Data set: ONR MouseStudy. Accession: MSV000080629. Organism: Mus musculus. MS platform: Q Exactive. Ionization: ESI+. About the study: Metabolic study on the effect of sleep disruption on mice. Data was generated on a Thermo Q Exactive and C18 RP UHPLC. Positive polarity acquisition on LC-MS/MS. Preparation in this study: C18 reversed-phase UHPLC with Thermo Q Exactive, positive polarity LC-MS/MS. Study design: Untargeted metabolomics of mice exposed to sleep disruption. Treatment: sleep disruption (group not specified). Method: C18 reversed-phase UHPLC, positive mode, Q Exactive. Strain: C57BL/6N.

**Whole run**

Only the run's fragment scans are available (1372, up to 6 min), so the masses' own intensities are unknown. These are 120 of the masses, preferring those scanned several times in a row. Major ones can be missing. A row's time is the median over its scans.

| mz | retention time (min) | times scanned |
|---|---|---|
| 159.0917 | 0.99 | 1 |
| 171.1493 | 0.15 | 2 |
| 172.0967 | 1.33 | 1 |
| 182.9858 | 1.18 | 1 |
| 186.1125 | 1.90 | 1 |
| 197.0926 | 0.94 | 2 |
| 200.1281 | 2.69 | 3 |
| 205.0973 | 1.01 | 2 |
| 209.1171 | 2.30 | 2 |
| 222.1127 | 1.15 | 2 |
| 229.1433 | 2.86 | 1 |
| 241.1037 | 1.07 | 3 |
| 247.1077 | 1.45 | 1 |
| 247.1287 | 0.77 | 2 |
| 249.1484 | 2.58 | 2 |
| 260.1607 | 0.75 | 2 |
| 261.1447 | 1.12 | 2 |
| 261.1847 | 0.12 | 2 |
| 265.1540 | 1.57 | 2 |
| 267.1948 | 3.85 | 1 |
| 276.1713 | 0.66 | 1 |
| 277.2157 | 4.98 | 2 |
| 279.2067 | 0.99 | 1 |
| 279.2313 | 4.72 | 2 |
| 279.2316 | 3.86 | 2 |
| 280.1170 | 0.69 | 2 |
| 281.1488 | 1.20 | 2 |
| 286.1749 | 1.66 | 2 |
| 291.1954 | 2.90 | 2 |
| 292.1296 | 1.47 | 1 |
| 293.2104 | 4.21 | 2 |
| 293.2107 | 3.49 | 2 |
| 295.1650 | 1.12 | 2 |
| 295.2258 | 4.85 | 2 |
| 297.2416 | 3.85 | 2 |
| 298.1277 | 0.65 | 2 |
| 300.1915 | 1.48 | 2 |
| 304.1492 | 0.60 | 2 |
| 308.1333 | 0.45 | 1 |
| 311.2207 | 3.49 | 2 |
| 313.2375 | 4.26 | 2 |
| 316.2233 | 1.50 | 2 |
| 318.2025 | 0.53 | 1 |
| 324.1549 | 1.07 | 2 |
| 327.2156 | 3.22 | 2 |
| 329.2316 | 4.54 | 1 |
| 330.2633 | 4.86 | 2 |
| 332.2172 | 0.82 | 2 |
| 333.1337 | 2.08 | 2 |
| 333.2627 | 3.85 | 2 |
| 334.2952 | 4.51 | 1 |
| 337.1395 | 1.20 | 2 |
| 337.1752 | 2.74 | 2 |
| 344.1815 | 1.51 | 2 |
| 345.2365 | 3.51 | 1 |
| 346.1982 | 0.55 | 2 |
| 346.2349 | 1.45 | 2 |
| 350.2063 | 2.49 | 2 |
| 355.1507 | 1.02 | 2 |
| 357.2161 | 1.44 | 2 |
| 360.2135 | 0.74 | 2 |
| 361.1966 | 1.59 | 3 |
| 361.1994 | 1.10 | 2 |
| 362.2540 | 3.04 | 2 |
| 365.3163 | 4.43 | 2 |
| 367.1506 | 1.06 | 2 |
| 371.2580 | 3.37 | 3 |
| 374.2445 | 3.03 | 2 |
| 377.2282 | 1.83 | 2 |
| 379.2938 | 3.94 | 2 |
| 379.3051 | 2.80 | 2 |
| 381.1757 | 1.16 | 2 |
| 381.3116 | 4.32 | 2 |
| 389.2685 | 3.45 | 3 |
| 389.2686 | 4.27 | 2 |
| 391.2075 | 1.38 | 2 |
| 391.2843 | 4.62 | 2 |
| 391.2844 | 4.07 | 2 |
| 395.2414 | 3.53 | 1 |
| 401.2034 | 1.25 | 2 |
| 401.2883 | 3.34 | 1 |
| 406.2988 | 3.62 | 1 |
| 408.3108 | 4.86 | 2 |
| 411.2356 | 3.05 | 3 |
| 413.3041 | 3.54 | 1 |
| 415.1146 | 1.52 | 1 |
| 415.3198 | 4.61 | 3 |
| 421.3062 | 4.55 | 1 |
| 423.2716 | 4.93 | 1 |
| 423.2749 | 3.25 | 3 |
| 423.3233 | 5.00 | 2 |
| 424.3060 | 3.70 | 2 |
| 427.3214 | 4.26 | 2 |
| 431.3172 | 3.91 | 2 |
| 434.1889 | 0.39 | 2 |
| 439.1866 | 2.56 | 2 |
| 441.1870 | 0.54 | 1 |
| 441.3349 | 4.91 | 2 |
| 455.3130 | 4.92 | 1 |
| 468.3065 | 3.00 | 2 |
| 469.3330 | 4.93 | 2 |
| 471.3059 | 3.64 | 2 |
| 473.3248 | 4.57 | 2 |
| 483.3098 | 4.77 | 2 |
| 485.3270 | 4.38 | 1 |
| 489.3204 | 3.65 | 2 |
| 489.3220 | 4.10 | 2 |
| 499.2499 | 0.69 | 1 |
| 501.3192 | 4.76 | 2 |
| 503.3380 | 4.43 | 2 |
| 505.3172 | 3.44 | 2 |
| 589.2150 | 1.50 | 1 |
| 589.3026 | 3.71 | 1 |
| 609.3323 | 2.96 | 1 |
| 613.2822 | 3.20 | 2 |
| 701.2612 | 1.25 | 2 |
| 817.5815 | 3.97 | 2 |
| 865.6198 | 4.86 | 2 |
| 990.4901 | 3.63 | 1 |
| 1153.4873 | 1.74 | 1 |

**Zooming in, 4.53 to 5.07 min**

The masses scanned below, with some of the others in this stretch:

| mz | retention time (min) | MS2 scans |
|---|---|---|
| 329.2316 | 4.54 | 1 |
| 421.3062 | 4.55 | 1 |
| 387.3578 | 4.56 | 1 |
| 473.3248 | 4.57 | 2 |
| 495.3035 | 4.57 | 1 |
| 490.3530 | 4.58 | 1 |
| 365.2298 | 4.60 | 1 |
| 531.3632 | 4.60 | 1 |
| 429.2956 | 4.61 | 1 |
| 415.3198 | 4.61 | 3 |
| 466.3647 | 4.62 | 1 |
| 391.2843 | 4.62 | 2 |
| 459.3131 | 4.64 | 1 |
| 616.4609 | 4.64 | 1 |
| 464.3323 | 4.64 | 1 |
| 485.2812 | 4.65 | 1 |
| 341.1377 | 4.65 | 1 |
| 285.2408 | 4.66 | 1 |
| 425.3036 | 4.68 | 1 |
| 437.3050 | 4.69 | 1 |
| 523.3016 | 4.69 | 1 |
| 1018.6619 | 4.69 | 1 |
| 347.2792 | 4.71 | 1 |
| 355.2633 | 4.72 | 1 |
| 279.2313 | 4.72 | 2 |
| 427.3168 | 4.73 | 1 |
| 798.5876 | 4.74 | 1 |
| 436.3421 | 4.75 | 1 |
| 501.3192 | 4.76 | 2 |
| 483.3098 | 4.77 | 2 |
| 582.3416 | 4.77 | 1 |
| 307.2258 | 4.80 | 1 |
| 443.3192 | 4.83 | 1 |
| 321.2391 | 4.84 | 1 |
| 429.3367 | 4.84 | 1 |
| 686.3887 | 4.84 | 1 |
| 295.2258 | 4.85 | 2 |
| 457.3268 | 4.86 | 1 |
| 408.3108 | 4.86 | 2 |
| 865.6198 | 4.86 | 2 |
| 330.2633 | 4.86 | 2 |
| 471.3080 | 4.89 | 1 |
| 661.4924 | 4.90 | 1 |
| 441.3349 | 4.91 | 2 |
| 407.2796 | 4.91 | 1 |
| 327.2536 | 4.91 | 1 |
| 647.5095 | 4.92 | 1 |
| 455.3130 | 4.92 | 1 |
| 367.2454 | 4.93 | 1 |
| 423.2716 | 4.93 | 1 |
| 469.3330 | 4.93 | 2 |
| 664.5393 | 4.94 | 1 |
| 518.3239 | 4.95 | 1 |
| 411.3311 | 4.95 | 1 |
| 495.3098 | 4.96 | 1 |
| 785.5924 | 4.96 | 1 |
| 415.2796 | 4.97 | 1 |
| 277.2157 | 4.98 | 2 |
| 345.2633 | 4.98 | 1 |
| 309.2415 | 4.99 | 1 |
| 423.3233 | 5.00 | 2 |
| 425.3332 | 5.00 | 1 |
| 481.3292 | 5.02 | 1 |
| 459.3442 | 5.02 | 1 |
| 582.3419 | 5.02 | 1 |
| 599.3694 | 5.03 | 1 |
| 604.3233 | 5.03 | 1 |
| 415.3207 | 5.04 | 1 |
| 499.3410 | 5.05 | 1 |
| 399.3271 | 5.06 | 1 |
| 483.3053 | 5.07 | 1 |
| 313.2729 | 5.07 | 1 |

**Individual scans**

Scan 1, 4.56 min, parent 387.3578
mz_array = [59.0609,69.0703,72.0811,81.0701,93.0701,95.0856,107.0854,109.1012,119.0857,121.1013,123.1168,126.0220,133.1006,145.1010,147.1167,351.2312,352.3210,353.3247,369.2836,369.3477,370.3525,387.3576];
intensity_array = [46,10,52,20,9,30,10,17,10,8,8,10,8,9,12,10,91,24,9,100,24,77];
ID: C22H47N2O3+; most likely C22H46N2O3 as [M+H]+. No structure assigned.
Peak formulas, by exact mass: m/z 59.0609 C2H7N2+; m/z 69.0703 C5H9+; m/z 72.0811 C4H10N+; m/z 81.0701 C6H9+; m/z 93.0701 C7H9+; m/z 95.0856 C7H11+; m/z 107.0854 C8H11+; m/z 109.1012 C8H13+; m/z 119.0857 C9H11+; m/z 123.1168 C9H15+; m/z 133.1006 C10H13+; m/z 145.1010 C11H13+; m/z 147.1167 C11H15+; m/z 352.3210 C22H42NO2+; m/z 369.3477 C22H45N2O2+; m/z 387.3576 C22H47N2O3+ (precursor)

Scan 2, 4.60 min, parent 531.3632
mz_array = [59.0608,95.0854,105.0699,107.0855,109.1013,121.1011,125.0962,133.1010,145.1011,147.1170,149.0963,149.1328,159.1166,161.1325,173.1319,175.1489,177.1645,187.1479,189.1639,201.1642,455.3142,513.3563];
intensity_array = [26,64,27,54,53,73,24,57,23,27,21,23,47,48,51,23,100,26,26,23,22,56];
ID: Formula candidates: C27H51N2O8+, score 0.68. The first would be C27H50N2O8 as [M+H]+. Assuming C27H51N2O8+: peaks explained: 513.3563 C27H49N2O7+, 455.3142 C24H43N2O6+, 201.1642 C15H21+, 189.1639 C14H21+, 187.1479 C14H19+, 177.1645 C13H21+, 175.1489 C13H19+, 173.1319 C13H17+, 161.1325 C12H17+, 159.1166 C12H15+, 149.1328 C11H17+, 149.0963 C10H13O+, 147.1170 C11H15+, 145.1011 C11H13+, 133.1010 C10H13+, 125.0962 C8H13O+, 109.1013 C8H13+, 107.0855 C8H11+, 105.0699 C8H9+, 95.0854 C7H11+, 59.0608 C2H7N2+.

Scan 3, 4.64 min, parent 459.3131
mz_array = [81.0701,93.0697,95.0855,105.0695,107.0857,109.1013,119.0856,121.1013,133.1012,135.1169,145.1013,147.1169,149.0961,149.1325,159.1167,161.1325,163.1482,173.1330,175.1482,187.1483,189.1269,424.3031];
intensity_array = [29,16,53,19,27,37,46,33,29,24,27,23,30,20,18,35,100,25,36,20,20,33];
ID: C28H43O5+; most likely C28H42O5 as [M+H]+. No structure assigned.
Peak formulas, by exact mass: m/z 81.0701 C6H9+; m/z 93.0697 C7H9+; m/z 95.0855 C7H11+; m/z 105.0695 C8H9+; m/z 107.0857 C8H11+; m/z 109.1013 C8H13+; m/z 119.0856 C9H11+; m/z 133.1012 C10H13+; m/z 135.1169 C10H15+; m/z 145.1013 C11H13+; m/z 147.1169 C11H15+; m/z 149.0961 C10H13O+; m/z 149.1325 C11H17+; m/z 159.1167 C12H15+; m/z 161.1325 C12H17+; m/z 163.1482 C12H19+; m/z 173.1330 C13H17+; m/z 175.1482 C13H19+; m/z 187.1483 C14H19+; m/z 189.1269 C13H17O+

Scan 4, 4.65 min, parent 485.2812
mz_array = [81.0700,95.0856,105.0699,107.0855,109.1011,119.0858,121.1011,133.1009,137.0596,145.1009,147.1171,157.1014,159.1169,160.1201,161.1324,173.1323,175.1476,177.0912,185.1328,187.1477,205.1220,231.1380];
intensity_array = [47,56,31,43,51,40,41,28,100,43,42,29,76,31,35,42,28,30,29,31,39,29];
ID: By mass alone: 173.1323 C13H17+, 161.1324 C12H17+, 159.1169 C12H15+, 157.1014 C12H13+, 147.1171 C11H15+, 145.1009 C11H13+, 133.1009 C10H13+, 119.0858 C9H11+, 109.1011 C8H13+, 107.0855 C8H11+, 105.0699 C8H9+, 95.0856 C7H11+, 81.0700 C6H9+.

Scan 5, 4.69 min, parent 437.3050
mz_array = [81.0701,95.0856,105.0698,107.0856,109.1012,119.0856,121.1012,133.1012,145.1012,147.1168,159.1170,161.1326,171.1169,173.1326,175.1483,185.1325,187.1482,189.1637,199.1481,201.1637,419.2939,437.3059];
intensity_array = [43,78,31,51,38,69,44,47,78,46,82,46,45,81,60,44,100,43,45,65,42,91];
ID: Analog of Dysolenticin B (CC(C)=CC1C=C(C2CCC3(C)C4=CCC5C(C)(C)C(=O)CCC5(C)C4CCC23C)C(=O)O1); mass difference -14.0157, -CH2. That gives C29H40O3 ([M+H]+). The formula is firmer than the structure.
Peak formulas, by exact mass: m/z 105.0698 C8H9+; m/z 107.0856 C8H11+; m/z 119.0856 C9H11+; m/z 133.1012 C10H13+; m/z 145.1012 C11H13+; m/z 147.1168 C11H15+; m/z 159.1170 C12H15+; m/z 161.1326 C12H17+; m/z 171.1169 C13H15+; m/z 173.1326 C13H17+; m/z 175.1483 C13H19+; m/z 185.1325 C14H17+; m/z 187.1482 C14H19+; m/z 189.1637 C14H21+; m/z 199.1481 C15H19+; m/z 201.1637 C15H21+; m/z 419.2939 C29H39O2+; m/z 437.3059 C29H41O3+ (precursor)

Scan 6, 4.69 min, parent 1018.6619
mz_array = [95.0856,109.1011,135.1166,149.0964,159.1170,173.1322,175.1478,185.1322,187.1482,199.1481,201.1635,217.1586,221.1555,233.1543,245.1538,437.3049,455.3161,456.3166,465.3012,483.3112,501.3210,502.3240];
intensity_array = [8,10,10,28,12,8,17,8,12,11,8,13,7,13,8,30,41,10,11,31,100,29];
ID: C60H92NO12+; most likely C30H44O6 as [2M+NH4]+. No structure assigned. This ion alone may not settle the call.
Peak formulas, by exact mass: m/z 95.0856 C7H11+; m/z 109.1011 C8H13+; m/z 135.1166 C10H15+; m/z 149.0964 C10H13O+; m/z 159.1170 C12H15+; m/z 173.1322 C13H17+; m/z 175.1478 C13H19+; m/z 185.1322 C14H17+; m/z 187.1482 C14H19+; m/z 199.1481 C15H19+; m/z 201.1635 C15H21+; m/z 217.1586 C15H21O+; m/z 233.1543 C15H21O2+; m/z 245.1538 C16H21O2+; m/z 437.3049 C29H41O3+; m/z 455.3161 C29H43O4+; m/z 465.3012 C30H41O4+; m/z 483.3112 C30H43O5+; m/z 501.3210 C30H45O6+

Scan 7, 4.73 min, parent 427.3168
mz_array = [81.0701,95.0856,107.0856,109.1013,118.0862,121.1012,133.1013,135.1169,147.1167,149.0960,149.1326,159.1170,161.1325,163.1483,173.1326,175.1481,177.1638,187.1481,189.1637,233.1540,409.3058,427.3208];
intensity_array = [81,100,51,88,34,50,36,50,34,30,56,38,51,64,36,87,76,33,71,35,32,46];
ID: Composition C28H43O3+; not identified further.
Peak formulas, by exact mass: m/z 81.0701 C6H9+; m/z 95.0856 C7H11+; m/z 107.0856 C8H11+; m/z 109.1013 C8H13+; m/z 133.1013 C10H13+; m/z 135.1169 C10H15+; m/z 147.1167 C11H15+; m/z 149.0960 C10H13O+; m/z 149.1326 C11H17+; m/z 159.1170 C12H15+; m/z 161.1325 C12H17+; m/z 163.1483 C12H19+; m/z 173.1326 C13H17+; m/z 175.1481 C13H19+; m/z 177.1638 C13H21+; m/z 187.1481 C14H19+; m/z 189.1637 C14H21+; m/z 233.1540 C15H21O2+; m/z 427.3208 C28H43O3+ (precursor)

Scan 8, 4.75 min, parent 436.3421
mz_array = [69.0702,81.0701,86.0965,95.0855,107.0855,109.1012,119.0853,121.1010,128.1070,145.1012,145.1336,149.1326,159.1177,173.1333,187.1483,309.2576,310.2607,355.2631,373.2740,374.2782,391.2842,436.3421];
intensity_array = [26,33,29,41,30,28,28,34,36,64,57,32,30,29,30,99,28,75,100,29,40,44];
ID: Composition C26H46NO4+; not identified further. Likely class: Steroids and steroid derivatives.
Peak formulas, by exact mass: m/z 69.0702 C5H9+; m/z 81.0701 C6H9+; m/z 95.0855 C7H11+; m/z 107.0855 C8H11+; m/z 109.1012 C8H13+; m/z 119.0853 C9H11+; m/z 145.1012 C11H13+; m/z 149.1326 C11H17+; m/z 159.1177 C12H15+; m/z 173.1333 C13H17+; m/z 187.1483 C14H19+; m/z 309.2576 C23H33+; m/z 355.2631 C24H35O2+; m/z 373.2740 C24H37O3+; m/z 391.2842 C24H39O4+; m/z 436.3421 C26H46NO4+ (precursor)

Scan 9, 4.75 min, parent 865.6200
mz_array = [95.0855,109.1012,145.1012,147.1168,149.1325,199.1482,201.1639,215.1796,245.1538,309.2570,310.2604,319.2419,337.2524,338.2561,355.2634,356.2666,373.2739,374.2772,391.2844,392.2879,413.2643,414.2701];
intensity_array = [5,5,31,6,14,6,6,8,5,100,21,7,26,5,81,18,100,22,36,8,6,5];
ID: By mass alone: 149.1325 C11H17+, 147.1168 C11H15+, 145.1012 C11H13+, 95.0855 C7H11+.

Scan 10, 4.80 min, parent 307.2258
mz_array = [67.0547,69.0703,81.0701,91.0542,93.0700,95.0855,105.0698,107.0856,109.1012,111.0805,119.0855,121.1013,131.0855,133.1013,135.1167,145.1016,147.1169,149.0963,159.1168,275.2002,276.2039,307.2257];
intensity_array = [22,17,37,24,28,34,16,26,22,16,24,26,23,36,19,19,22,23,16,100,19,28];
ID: Composition C19H31O3+; not identified further.
Peak formulas, by exact mass: m/z 67.0547 C5H7+; m/z 69.0703 C5H9+; m/z 81.0701 C6H9+; m/z 91.0542 C7H7+; m/z 93.0700 C7H9+; m/z 95.0855 C7H11+; m/z 105.0698 C8H9+; m/z 107.0856 C8H11+; m/z 109.1012 C8H13+; m/z 111.0805 C7H11O+; m/z 119.0855 C9H11+; m/z 131.0855 C10H11+; m/z 133.1013 C10H13+; m/z 135.1167 C10H15+; m/z 145.1016 C11H13+; m/z 147.1169 C11H15+; m/z 149.0963 C10H13O+; m/z 159.1168 C12H15+; m/z 275.2002 C18H27O2+; m/z 307.2257 C19H31O3+ (precursor)
Possible structures for C19H30O3 [M+H]+ (probability): CCC=CCC1C(=O)C=CC1CCCCCCCC(=O)OC: 0.10; other: 0.90

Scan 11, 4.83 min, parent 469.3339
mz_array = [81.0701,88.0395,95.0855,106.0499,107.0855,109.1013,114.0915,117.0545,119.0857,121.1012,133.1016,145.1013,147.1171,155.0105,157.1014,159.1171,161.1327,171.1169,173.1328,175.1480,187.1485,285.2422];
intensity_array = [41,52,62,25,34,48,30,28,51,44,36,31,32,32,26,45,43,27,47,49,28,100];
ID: Best ion formula, uncertain: C30H45O4+. This scan alone may not settle the call.
Peak formulas, by exact mass: m/z 81.0701 C6H9+; m/z 95.0855 C7H11+; m/z 107.0855 C8H11+; m/z 109.1013 C8H13+; m/z 117.0545 C5H9O3+; m/z 119.0857 C9H11+; m/z 133.1016 C10H13+; m/z 145.1013 C11H13+; m/z 147.1171 C11H15+; m/z 157.1014 C12H13+; m/z 159.1171 C12H15+; m/z 161.1327 C12H17+; m/z 171.1169 C13H15+; m/z 173.1328 C13H17+; m/z 175.1480 C13H19+; m/z 187.1485 C14H19+; m/z 285.2422 C17H33O3+

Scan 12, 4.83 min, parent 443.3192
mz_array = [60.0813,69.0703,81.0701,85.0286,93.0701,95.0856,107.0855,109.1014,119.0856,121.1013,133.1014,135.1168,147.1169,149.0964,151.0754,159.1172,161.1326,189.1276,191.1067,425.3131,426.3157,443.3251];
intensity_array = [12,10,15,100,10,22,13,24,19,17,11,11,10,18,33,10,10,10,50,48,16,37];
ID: Best ion formula, uncertain: C22H43N4O5+. The call may need more than this one scan.
Peak formulas, by exact mass: m/z 60.0813 C3H10N+; m/z 69.0703 C5H9+; m/z 81.0701 C6H9+; m/z 85.0286 C4H5O2+; m/z 93.0701 C7H9+; m/z 95.0856 C7H11+; m/z 107.0855 C8H11+; m/z 109.1014 C8H13+; m/z 119.0856 C9H11+; m/z 133.1014 C10H13+; m/z 135.1168 C10H15+; m/z 147.1169 C11H15+; m/z 149.0964 C10H13O+; m/z 151.0754 C9H11O2+; m/z 159.1172 C12H15+; m/z 161.1326 C12H17+; m/z 189.1276 C13H17O+; m/z 191.1067 C12H15O2+; m/z 425.3131 C22H41N4O4+; m/z 443.3251 C22H43N4O5+ (precursor)

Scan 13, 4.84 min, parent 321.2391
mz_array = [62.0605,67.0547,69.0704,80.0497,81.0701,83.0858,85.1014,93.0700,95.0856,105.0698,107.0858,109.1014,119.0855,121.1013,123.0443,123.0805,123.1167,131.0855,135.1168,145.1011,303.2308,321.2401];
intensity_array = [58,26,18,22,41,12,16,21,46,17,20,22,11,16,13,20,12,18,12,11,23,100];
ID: Best ion formula, uncertain: C18H34NaO3+. This ion alone may not settle the call.
Peak formulas, by exact mass: m/z 67.0547 C5H7+; m/z 69.0704 C5H9+; m/z 81.0701 C6H9+; m/z 83.0858 C6H11+; m/z 85.1014 C6H13+; m/z 93.0700 C7H9+; m/z 95.0856 C7H11+; m/z 105.0698 C8H9+; m/z 107.0858 C8H11+; m/z 109.1014 C8H13+; m/z 119.0855 C9H11+; m/z 123.0805 C8H11O+; m/z 123.1167 C9H15+; m/z 131.0855 C10H11+; m/z 135.1168 C10H15+; m/z 145.1011 C11H13+; m/z 303.2308 C18H32NaO2+; m/z 321.2401 C18H34NaO3+ (precursor)

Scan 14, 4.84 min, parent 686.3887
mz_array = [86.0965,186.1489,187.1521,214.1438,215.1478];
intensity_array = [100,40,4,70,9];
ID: Formula candidates: C33H61NNaO10S+, score 0.21. By mass alone: 86.0965 C5H12N+.

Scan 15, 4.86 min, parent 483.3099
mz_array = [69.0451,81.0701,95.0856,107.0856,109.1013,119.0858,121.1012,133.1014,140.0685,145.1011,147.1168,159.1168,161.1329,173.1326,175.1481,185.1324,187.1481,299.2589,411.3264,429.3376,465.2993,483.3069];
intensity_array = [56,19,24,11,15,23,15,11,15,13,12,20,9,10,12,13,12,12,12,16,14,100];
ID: Appears at about the same time as scan 6, and together they fit one molecule, C30H44O6, as [2M+NH4]+ there and [M+H-H2O]+ here. From this scan alone: C28H44NaO5+; most likely C28H44O5 as [M+Na]+. No structure assigned.
Peak formulas, by exact mass: m/z 81.0701 C6H9+; m/z 95.0856 C7H11+; m/z 107.0856 C8H11+; m/z 109.1013 C8H13+; m/z 119.0858 C9H11+; m/z 133.1014 C10H13+; m/z 145.1011 C11H13+; m/z 147.1168 C11H15+; m/z 159.1168 C12H15+; m/z 161.1329 C12H17+; m/z 173.1326 C13H17+; m/z 175.1481 C13H19+; m/z 185.1324 C14H17+; m/z 187.1481 C14H19+; m/z 299.2589 C18H35O3+; m/z 465.2993 C28H42NaO4+; m/z 483.3069 C28H44NaO5+ (precursor)

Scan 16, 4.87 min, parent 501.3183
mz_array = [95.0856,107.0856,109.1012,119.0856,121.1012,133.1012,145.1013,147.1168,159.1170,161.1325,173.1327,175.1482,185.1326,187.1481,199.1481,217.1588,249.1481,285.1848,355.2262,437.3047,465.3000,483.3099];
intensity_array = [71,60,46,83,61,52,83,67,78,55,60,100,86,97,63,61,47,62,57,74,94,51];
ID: Appears at about the same time as scan 6, and the two masses fit one molecule, C30H44O6, as [2M+NH4]+ there and [M+H]+ here. So this ion is probably C30H45O6+.
Peak formulas, by exact mass: m/z 95.0856 C7H11+; m/z 107.0856 C8H11+; m/z 109.1012 C8H13+; m/z 119.0856 C9H11+; m/z 133.1012 C10H13+; m/z 145.1013 C11H13+; m/z 147.1168 C11H15+; m/z 159.1170 C12H15+; m/z 161.1325 C12H17+; m/z 173.1327 C13H17+; m/z 175.1482 C13H19+; m/z 185.1326 C14H17+; m/z 187.1481 C14H19+; m/z 199.1481 C15H19+; m/z 217.1588 C15H21O+; m/z 249.1481 C15H21O3+; m/z 285.1848 C19H25O2+; m/z 355.2262 C23H31O3+; m/z 437.3047 C29H41O3+; m/z 465.3000 C30H41O4+; m/z 483.3099 C30H43O5+

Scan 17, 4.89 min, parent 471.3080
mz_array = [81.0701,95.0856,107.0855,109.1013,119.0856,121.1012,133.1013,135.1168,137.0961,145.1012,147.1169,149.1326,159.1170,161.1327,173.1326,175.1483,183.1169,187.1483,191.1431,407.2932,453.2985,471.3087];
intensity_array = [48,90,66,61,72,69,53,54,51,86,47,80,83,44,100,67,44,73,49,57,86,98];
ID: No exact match. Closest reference: a known compound, CC1(C(=O)O)CCC2(C)CCC3(C)C(=C2C1)CC(=O)C1C2(C)CCC(=O)C(C)(C)C2CCC13C ([M+H]+ 469.3312), shifted by +1.9793 (+O -CH2). Likely C29H42O5, observed as [M+H]+. The scaffold is a hypothesis.
Peak formulas, by exact mass: m/z 81.0701 C6H9+; m/z 95.0856 C7H11+; m/z 107.0855 C8H11+; m/z 109.1013 C8H13+; m/z 119.0856 C9H11+; m/z 133.1013 C10H13+; m/z 135.1168 C10H15+; m/z 137.0961 C9H13O+; m/z 145.1012 C11H13+; m/z 147.1169 C11H15+; m/z 149.1326 C11H17+; m/z 159.1170 C12H15+; m/z 161.1327 C12H17+; m/z 173.1326 C13H17+; m/z 175.1483 C13H19+; m/z 187.1483 C14H19+; m/z 191.1431 C13H19O+; m/z 453.2985 C29H41O4+; m/z 471.3087 C29H43O5+ (precursor)

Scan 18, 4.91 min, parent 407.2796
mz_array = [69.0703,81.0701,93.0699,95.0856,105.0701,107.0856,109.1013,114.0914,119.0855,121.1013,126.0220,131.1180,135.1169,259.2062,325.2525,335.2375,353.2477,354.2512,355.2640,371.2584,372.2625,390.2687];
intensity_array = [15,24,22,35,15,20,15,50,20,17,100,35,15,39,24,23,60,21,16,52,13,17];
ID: C24H39O5+; most likely C24H38O5 as [M+H]+. No structure assigned. Likely class: Steroids and steroid derivatives.
Peak formulas, by exact mass: m/z 69.0703 C5H9+; m/z 81.0701 C6H9+; m/z 93.0699 C7H9+; m/z 95.0856 C7H11+; m/z 105.0701 C8H9+; m/z 107.0856 C8H11+; m/z 109.1013 C8H13+; m/z 119.0855 C9H11+; m/z 135.1169 C10H15+; m/z 259.2062 C18H27O+; m/z 325.2525 C23H33O+; m/z 335.2375 C24H31O+; m/z 353.2477 C24H33O2+; m/z 371.2584 C24H35O3+

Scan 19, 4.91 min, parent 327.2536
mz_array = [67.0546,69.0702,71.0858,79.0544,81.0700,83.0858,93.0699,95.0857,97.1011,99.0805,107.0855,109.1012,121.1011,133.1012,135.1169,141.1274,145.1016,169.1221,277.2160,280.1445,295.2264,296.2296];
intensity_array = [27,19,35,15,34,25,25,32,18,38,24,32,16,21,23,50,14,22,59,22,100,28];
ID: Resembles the [M+H-H2O]+ spectrum of FA 18:1;O methyl ester (m/z 295.2632); the precursor differs by +O2. That gives C19H35O4+. Treat the relationship as a lead only.
Peak formulas, by exact mass: m/z 67.0546 C5H7+; m/z 69.0702 C5H9+; m/z 71.0858 C5H11+; m/z 79.0544 C6H7+; m/z 81.0700 C6H9+; m/z 83.0858 C6H11+; m/z 93.0699 C7H9+; m/z 95.0857 C7H11+; m/z 97.1011 C7H13+; m/z 107.0855 C8H11+; m/z 109.1012 C8H13+; m/z 133.1012 C10H13+; m/z 135.1169 C10H15+; m/z 169.1221 C10H17O2+; m/z 277.2160 C18H29O2+; m/z 295.2264 C18H31O3+

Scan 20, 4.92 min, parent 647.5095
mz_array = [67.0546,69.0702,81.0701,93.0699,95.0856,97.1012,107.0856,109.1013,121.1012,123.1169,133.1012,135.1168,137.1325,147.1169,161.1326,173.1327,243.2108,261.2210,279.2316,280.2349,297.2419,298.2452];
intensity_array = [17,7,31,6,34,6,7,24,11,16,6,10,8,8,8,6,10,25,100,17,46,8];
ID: Composition C36H71O9+; not identified further. This ion alone may not settle the call.
Peak formulas, by exact mass: m/z 67.0546 C5H7+; m/z 69.0702 C5H9+; m/z 81.0701 C6H9+; m/z 93.0699 C7H9+; m/z 95.0856 C7H11+; m/z 97.1012 C7H13+; m/z 107.0856 C8H11+; m/z 109.1013 C8H13+; m/z 123.1169 C9H15+; m/z 133.1012 C10H13+; m/z 135.1168 C10H15+; m/z 137.1325 C10H17+; m/z 147.1169 C11H15+; m/z 161.1326 C12H17+; m/z 173.1327 C13H17+; m/z 243.2108 C18H27+; m/z 261.2210 C18H29O+; m/z 279.2316 C18H31O2+; m/z 297.2419 C18H33O3+

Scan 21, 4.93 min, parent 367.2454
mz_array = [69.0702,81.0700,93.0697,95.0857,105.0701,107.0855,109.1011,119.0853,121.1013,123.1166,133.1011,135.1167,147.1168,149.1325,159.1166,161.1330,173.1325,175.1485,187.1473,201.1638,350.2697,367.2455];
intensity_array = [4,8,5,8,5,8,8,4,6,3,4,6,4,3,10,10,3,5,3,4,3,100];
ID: C19H36NaO5+; most likely C19H36O5 as [M+Na]+. No structure assigned. Likely class: Fatty Acyls. This ion alone may not settle the call.
Peak formulas, by exact mass: m/z 69.0702 C5H9+; m/z 81.0700 C6H9+; m/z 93.0697 C7H9+; m/z 95.0857 C7H11+; m/z 105.0701 C8H9+; m/z 107.0855 C8H11+; m/z 109.1011 C8H13+; m/z 119.0853 C9H11+; m/z 123.1166 C9H15+; m/z 133.1011 C10H13+; m/z 135.1167 C10H15+; m/z 147.1168 C11H15+; m/z 149.1325 C11H17+; m/z 159.1166 C12H15+; m/z 161.1330 C12H17+; m/z 173.1325 C13H17+; m/z 175.1485 C13H19+; m/z 187.1473 C14H19+; m/z 201.1638 C15H21+; m/z 367.2455 C19H36NaO5+ (precursor)

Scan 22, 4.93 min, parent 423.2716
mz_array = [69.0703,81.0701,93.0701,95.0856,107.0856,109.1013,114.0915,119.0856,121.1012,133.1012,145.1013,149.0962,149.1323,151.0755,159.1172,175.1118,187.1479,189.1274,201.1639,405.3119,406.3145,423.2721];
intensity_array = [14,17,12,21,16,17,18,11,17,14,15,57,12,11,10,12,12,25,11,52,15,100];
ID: By mass alone: 159.1172 C12H15+, 149.1323 C11H17+, 145.1013 C11H13+, 133.1012 C10H13+, 119.0856 C9H11+, 109.1013 C8H13+, 107.0856 C8H11+, 95.0856 C7H11+, 93.0701 C7H9+, 81.0701 C6H9+, 69.0703 C5H9+.

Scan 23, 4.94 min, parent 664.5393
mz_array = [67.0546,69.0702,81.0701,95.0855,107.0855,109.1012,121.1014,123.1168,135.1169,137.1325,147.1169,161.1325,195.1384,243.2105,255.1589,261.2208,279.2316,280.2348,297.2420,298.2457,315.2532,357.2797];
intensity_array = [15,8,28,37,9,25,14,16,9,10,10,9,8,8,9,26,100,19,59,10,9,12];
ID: C36H74NO9+; most likely C36H70O9 as [M+NH4]+. No structure assigned. Likely class: Fatty Acyls.
Peak formulas, by exact mass: m/z 67.0546 C5H7+; m/z 69.0702 C5H9+; m/z 81.0701 C6H9+; m/z 95.0855 C7H11+; m/z 107.0855 C8H11+; m/z 109.1012 C8H13+; m/z 123.1168 C9H15+; m/z 135.1169 C10H15+; m/z 137.1325 C10H17+; m/z 147.1169 C11H15+; m/z 161.1325 C12H17+; m/z 195.1384 C12H19O2+; m/z 243.2105 C18H27+; m/z 255.1589 C14H23O4+; m/z 261.2208 C18H29O+; m/z 279.2316 C18H31O2+; m/z 297.2420 C18H33O3+; m/z 315.2532 C18H35O4+; m/z 357.2797 C24H37O2+

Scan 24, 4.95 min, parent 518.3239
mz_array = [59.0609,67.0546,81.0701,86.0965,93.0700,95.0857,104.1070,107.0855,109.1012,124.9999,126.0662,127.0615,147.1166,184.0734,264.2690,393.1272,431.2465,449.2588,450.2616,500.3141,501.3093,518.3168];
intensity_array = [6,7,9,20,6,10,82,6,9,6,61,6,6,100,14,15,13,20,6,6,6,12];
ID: LPC 18:3, C26H48NO7P, [M+H]+; lysophosphatidylcholine by its class-specific fragments.
Peak formulas, by exact mass: m/z 67.0546 C5H7+; m/z 81.0701 C6H9+; m/z 86.0965 C5H12N+; m/z 93.0700 C7H9+; m/z 95.0857 C7H11+; m/z 104.1070 C5H14NO+; m/z 107.0855 C8H11+; m/z 109.1012 C8H13+; m/z 124.9999 C2H6O4P+; m/z 147.1166 C11H15+; m/z 184.0734 C5H15NO4P+; m/z 264.2690 C18H34N+; m/z 431.2465 C21H38NO6P+•; m/z 500.3141 C26H47NO6P+

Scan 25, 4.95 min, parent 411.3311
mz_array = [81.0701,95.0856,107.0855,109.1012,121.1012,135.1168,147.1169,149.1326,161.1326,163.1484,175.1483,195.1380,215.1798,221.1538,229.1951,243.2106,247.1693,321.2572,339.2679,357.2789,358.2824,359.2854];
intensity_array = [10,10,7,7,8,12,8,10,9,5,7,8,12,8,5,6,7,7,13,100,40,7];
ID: C24H44NO4+; most likely C24H40O4 as [M+NH4]+. No structure assigned. Likely class: Steroids and steroid derivatives. The selected precursor is its M+1 isotope peak.

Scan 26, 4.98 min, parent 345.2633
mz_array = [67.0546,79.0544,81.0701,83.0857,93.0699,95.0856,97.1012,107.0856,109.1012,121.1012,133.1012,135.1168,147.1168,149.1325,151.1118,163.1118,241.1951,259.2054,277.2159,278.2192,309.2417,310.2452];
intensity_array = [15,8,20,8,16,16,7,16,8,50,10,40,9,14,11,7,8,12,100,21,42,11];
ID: Comes out with scan 21, and the two masses fit one molecule, C19H36O5, as [M+Na]+ there and [M+H]+ here. A weak lead: FA 18:1;O3 methyl ester, C19H36O5, [M+H]+.
Peak formulas, by exact mass: m/z 67.0546 C5H7+; m/z 79.0544 C6H7+; m/z 81.0701 C6H9+; m/z 83.0857 C6H11+; m/z 93.0699 C7H9+; m/z 95.0856 C7H11+; m/z 97.1012 C7H13+; m/z 107.0856 C8H11+; m/z 109.1012 C8H13+; m/z 133.1012 C10H13+; m/z 135.1168 C10H15+; m/z 147.1168 C11H15+; m/z 149.1325 C11H17+; m/z 151.1118 C10H15O+; m/z 163.1118 C11H15O+; m/z 241.1951 C18H25+; m/z 259.2054 C18H27O+; m/z 277.2159 C18H29O2+; m/z 309.2417 C19H33O3+

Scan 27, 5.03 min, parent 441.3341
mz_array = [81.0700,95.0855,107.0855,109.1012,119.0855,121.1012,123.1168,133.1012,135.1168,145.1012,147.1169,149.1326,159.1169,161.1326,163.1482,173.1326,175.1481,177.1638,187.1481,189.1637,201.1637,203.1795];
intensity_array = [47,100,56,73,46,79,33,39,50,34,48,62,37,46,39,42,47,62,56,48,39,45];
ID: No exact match. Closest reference: Obeticholic acid, CCC1C(O)C2C3CCC(C(C)CCC(=O)O)C3(C)CCC2C2(C)CCC(O)CC12 ([M+H-2H2O]+ 385.3101), shifted by +56.0262 (+C3H4O). Ion formula C29H45O3+. Treat the relationship as a lead only.
Peak formulas, by exact mass: m/z 81.0700 C6H9+; m/z 95.0855 C7H11+; m/z 107.0855 C8H11+; m/z 109.1012 C8H13+; m/z 119.0855 C9H11+; m/z 123.1168 C9H15+; m/z 133.1012 C10H13+; m/z 135.1168 C10H15+; m/z 145.1012 C11H13+; m/z 147.1169 C11H15+; m/z 149.1326 C11H17+; m/z 159.1169 C12H15+; m/z 161.1326 C12H17+; m/z 163.1482 C12H19+; m/z 173.1326 C13H17+; m/z 175.1481 C13H19+; m/z 177.1638 C13H21+; m/z 187.1481 C14H19+; m/z 189.1637 C14H21+; m/z 201.1637 C15H21+; m/z 203.1795 C15H23+

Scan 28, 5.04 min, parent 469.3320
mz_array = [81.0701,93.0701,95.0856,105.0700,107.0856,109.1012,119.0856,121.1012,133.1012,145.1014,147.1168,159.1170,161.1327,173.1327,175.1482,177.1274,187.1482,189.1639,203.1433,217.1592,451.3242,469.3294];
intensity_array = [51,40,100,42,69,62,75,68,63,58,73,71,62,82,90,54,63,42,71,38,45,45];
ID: Composition C30H45O4+; not identified further. Likely class: Prenol lipids.
Peak formulas, by exact mass: m/z 81.0701 C6H9+; m/z 93.0701 C7H9+; m/z 95.0856 C7H11+; m/z 105.0700 C8H9+; m/z 107.0856 C8H11+; m/z 109.1012 C8H13+; m/z 119.0856 C9H11+; m/z 133.1012 C10H13+; m/z 145.1014 C11H13+; m/z 147.1168 C11H15+; m/z 159.1170 C12H15+; m/z 161.1327 C12H17+; m/z 173.1327 C13H17+; m/z 175.1482 C13H19+; m/z 177.1274 C12H17O+; m/z 187.1482 C14H19+; m/z 189.1639 C14H21+; m/z 203.1433 C14H19O+; m/z 217.1592 C15H21O+; m/z 451.3242 C30H43O3+; m/z 469.3294 C30H45O4+ (precursor)

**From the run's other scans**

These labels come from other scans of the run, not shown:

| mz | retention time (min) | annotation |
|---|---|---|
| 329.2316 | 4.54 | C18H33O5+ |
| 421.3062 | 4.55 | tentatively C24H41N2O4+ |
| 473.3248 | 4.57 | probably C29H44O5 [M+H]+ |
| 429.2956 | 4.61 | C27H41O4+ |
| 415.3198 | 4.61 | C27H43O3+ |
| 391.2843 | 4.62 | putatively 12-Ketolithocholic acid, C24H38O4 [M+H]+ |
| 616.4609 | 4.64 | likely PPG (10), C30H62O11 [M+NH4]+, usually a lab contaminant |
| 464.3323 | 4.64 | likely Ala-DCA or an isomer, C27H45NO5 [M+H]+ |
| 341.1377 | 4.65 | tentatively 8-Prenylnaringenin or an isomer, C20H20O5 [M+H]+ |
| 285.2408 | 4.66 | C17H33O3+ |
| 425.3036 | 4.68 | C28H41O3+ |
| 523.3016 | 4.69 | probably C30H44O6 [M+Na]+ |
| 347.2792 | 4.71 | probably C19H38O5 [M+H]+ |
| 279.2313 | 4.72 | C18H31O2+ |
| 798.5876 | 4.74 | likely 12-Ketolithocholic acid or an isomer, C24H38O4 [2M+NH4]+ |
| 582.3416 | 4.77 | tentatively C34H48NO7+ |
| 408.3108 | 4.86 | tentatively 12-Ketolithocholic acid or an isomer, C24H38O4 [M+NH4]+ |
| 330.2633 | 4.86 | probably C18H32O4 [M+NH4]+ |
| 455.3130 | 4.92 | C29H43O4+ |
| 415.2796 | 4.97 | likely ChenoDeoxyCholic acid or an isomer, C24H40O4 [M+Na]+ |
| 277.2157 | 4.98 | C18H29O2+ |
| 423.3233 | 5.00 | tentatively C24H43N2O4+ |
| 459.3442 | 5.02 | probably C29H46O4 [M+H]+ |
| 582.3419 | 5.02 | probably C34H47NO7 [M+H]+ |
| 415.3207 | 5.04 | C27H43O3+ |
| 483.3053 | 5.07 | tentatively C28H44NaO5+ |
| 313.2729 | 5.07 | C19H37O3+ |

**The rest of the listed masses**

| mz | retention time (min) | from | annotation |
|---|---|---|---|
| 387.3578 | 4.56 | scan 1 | probably C22H46N2O3 [M+H]+ |
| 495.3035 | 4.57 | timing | probably [M+Na]+ of the molecule that gives 473.3248 (C29H44O5) |
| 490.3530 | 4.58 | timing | probably [M+NH4]+ of the molecule that gives 473.3248 (C29H44O5) |
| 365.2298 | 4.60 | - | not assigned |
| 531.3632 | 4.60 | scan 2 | not assigned |
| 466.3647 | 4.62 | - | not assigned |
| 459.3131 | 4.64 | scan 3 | probably C28H42O5 [M+H]+ |
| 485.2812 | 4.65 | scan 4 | not assigned |
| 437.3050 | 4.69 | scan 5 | probably C29H40O3 [M+H]+ |
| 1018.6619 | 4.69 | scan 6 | probably C30H44O6 [2M+NH4]+ |
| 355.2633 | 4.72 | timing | probably [M+H-2H2O]+ of the molecule that gives 798.5876 (likely 12-Ketolithocholic acid or an isomer) |
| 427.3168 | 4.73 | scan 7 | C28H43O3+ |
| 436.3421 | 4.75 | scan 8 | C26H46NO4+ |
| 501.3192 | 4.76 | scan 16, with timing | probably [M+H]+ of the molecule that gives 523.3016 (C30H44O6) |
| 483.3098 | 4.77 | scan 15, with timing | probably C28H44O5 [M+Na]+, though it may just be [M+H-H2O]+ of the molecule that gives 1018.6619 (C30H44O6) |
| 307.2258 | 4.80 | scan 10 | C19H31O3+ |
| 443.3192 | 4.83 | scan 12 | tentatively C22H43N4O5+ |
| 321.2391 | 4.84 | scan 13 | tentatively C18H34NaO3+ |
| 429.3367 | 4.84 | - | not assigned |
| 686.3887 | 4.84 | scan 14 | not assigned |
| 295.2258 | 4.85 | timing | probably [M+H-H2O]+ of the molecule that gives 330.2633 (C18H32O4) |
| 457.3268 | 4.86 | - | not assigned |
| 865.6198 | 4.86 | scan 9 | not assigned |
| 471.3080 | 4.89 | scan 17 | probably C29H42O5 [M+H]+ |
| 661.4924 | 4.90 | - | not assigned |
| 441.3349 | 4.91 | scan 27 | C29H45O3+ |
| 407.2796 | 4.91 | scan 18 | probably C24H38O5 [M+H]+ |
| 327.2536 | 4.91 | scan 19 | C19H35O4+ |
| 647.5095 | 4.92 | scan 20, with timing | probably [M+H]+ of the molecule that gives 664.5393 (C36H70O9) |
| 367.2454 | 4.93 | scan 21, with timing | probably [M+Na]+ of the molecule that gives 345.2633 (tentatively FA 18:1;O3 methyl ester) |
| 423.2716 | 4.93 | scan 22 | not assigned |
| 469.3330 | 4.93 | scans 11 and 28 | tentatively C30H45O4+ |
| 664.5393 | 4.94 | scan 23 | probably C36H70O9 [M+NH4]+ |
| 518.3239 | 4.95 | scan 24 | LPC 18:3, C26H48NO7P [M+H]+ |
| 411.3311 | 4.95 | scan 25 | perhaps an isotope peak of C24H44NO4+ |
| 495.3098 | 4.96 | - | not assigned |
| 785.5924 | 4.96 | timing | probably [2M+H]+ of the molecule that gives 415.2796 (likely ChenoDeoxyCholic acid or an isomer) |
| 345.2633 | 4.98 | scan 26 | tentatively FA 18:1;O3 methyl ester, C19H36O5 [M+H]+ |
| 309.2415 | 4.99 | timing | probably [M+H-2H2O]+ of the molecule that gives 345.2633 (tentatively FA 18:1;O3 methyl ester) |
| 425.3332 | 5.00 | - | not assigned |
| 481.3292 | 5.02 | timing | probably [M+Na]+ of the molecule that gives 459.3442 (C29H46O4) |
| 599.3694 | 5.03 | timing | probably [M+NH4]+ of the molecule that gives 582.3419 (C34H47NO7) |
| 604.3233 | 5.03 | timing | probably [M+Na]+ of the molecule that gives 582.3419 (C34H47NO7) |
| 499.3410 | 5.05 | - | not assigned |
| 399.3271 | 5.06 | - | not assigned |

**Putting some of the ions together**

- At 4.57 min, 3 masses probably come from one molecule, C29H44O5: 473.3248 [M+H]+, 495.3035 [M+Na]+ and 490.3530 [M+NH4]+.
- At 4.69 min, 2 masses probably come from one molecule, C30H44O6: 523.3016 [M+Na]+ and 501.3192 [M+H]+.
- At 4.74 min, 2 masses probably come from one molecule, likely 12-Ketolithocholic acid or an isomer (C24H38O4): 798.5876 [2M+NH4]+ and 355.2633 [M+H-2H2O]+.
- At 4.86 min, 2 masses probably come from one molecule, C18H32O4: 330.2633 [M+NH4]+ and 295.2258 [M+H-H2O]+.
- At 4.94 min, 2 masses probably come from one molecule, C36H70O9: 664.5393 [M+NH4]+ and 647.5095 [M+H]+.
- At 4.97 min, 2 masses probably come from one molecule, likely ChenoDeoxyCholic acid or an isomer (C24H40O4): 415.2796 [M+Na]+ and 785.5924 [2M+H]+.
- At 4.98 min, 3 masses probably come from one molecule, tentatively FA 18:1;O3 methyl ester (C19H36O5): 345.2633 [M+H]+, 367.2454 [M+Na]+ and 309.2415 [M+H-2H2O]+.
- At 5.02 min, 2 masses probably come from one molecule, C29H46O4: 459.3442 [M+H]+ and 481.3292 [M+Na]+.
- At 5.02 min, 3 masses probably come from one molecule, C34H47NO7: 582.3419 [M+H]+, 604.3233 [M+Na]+ and 599.3694 [M+NH4]+.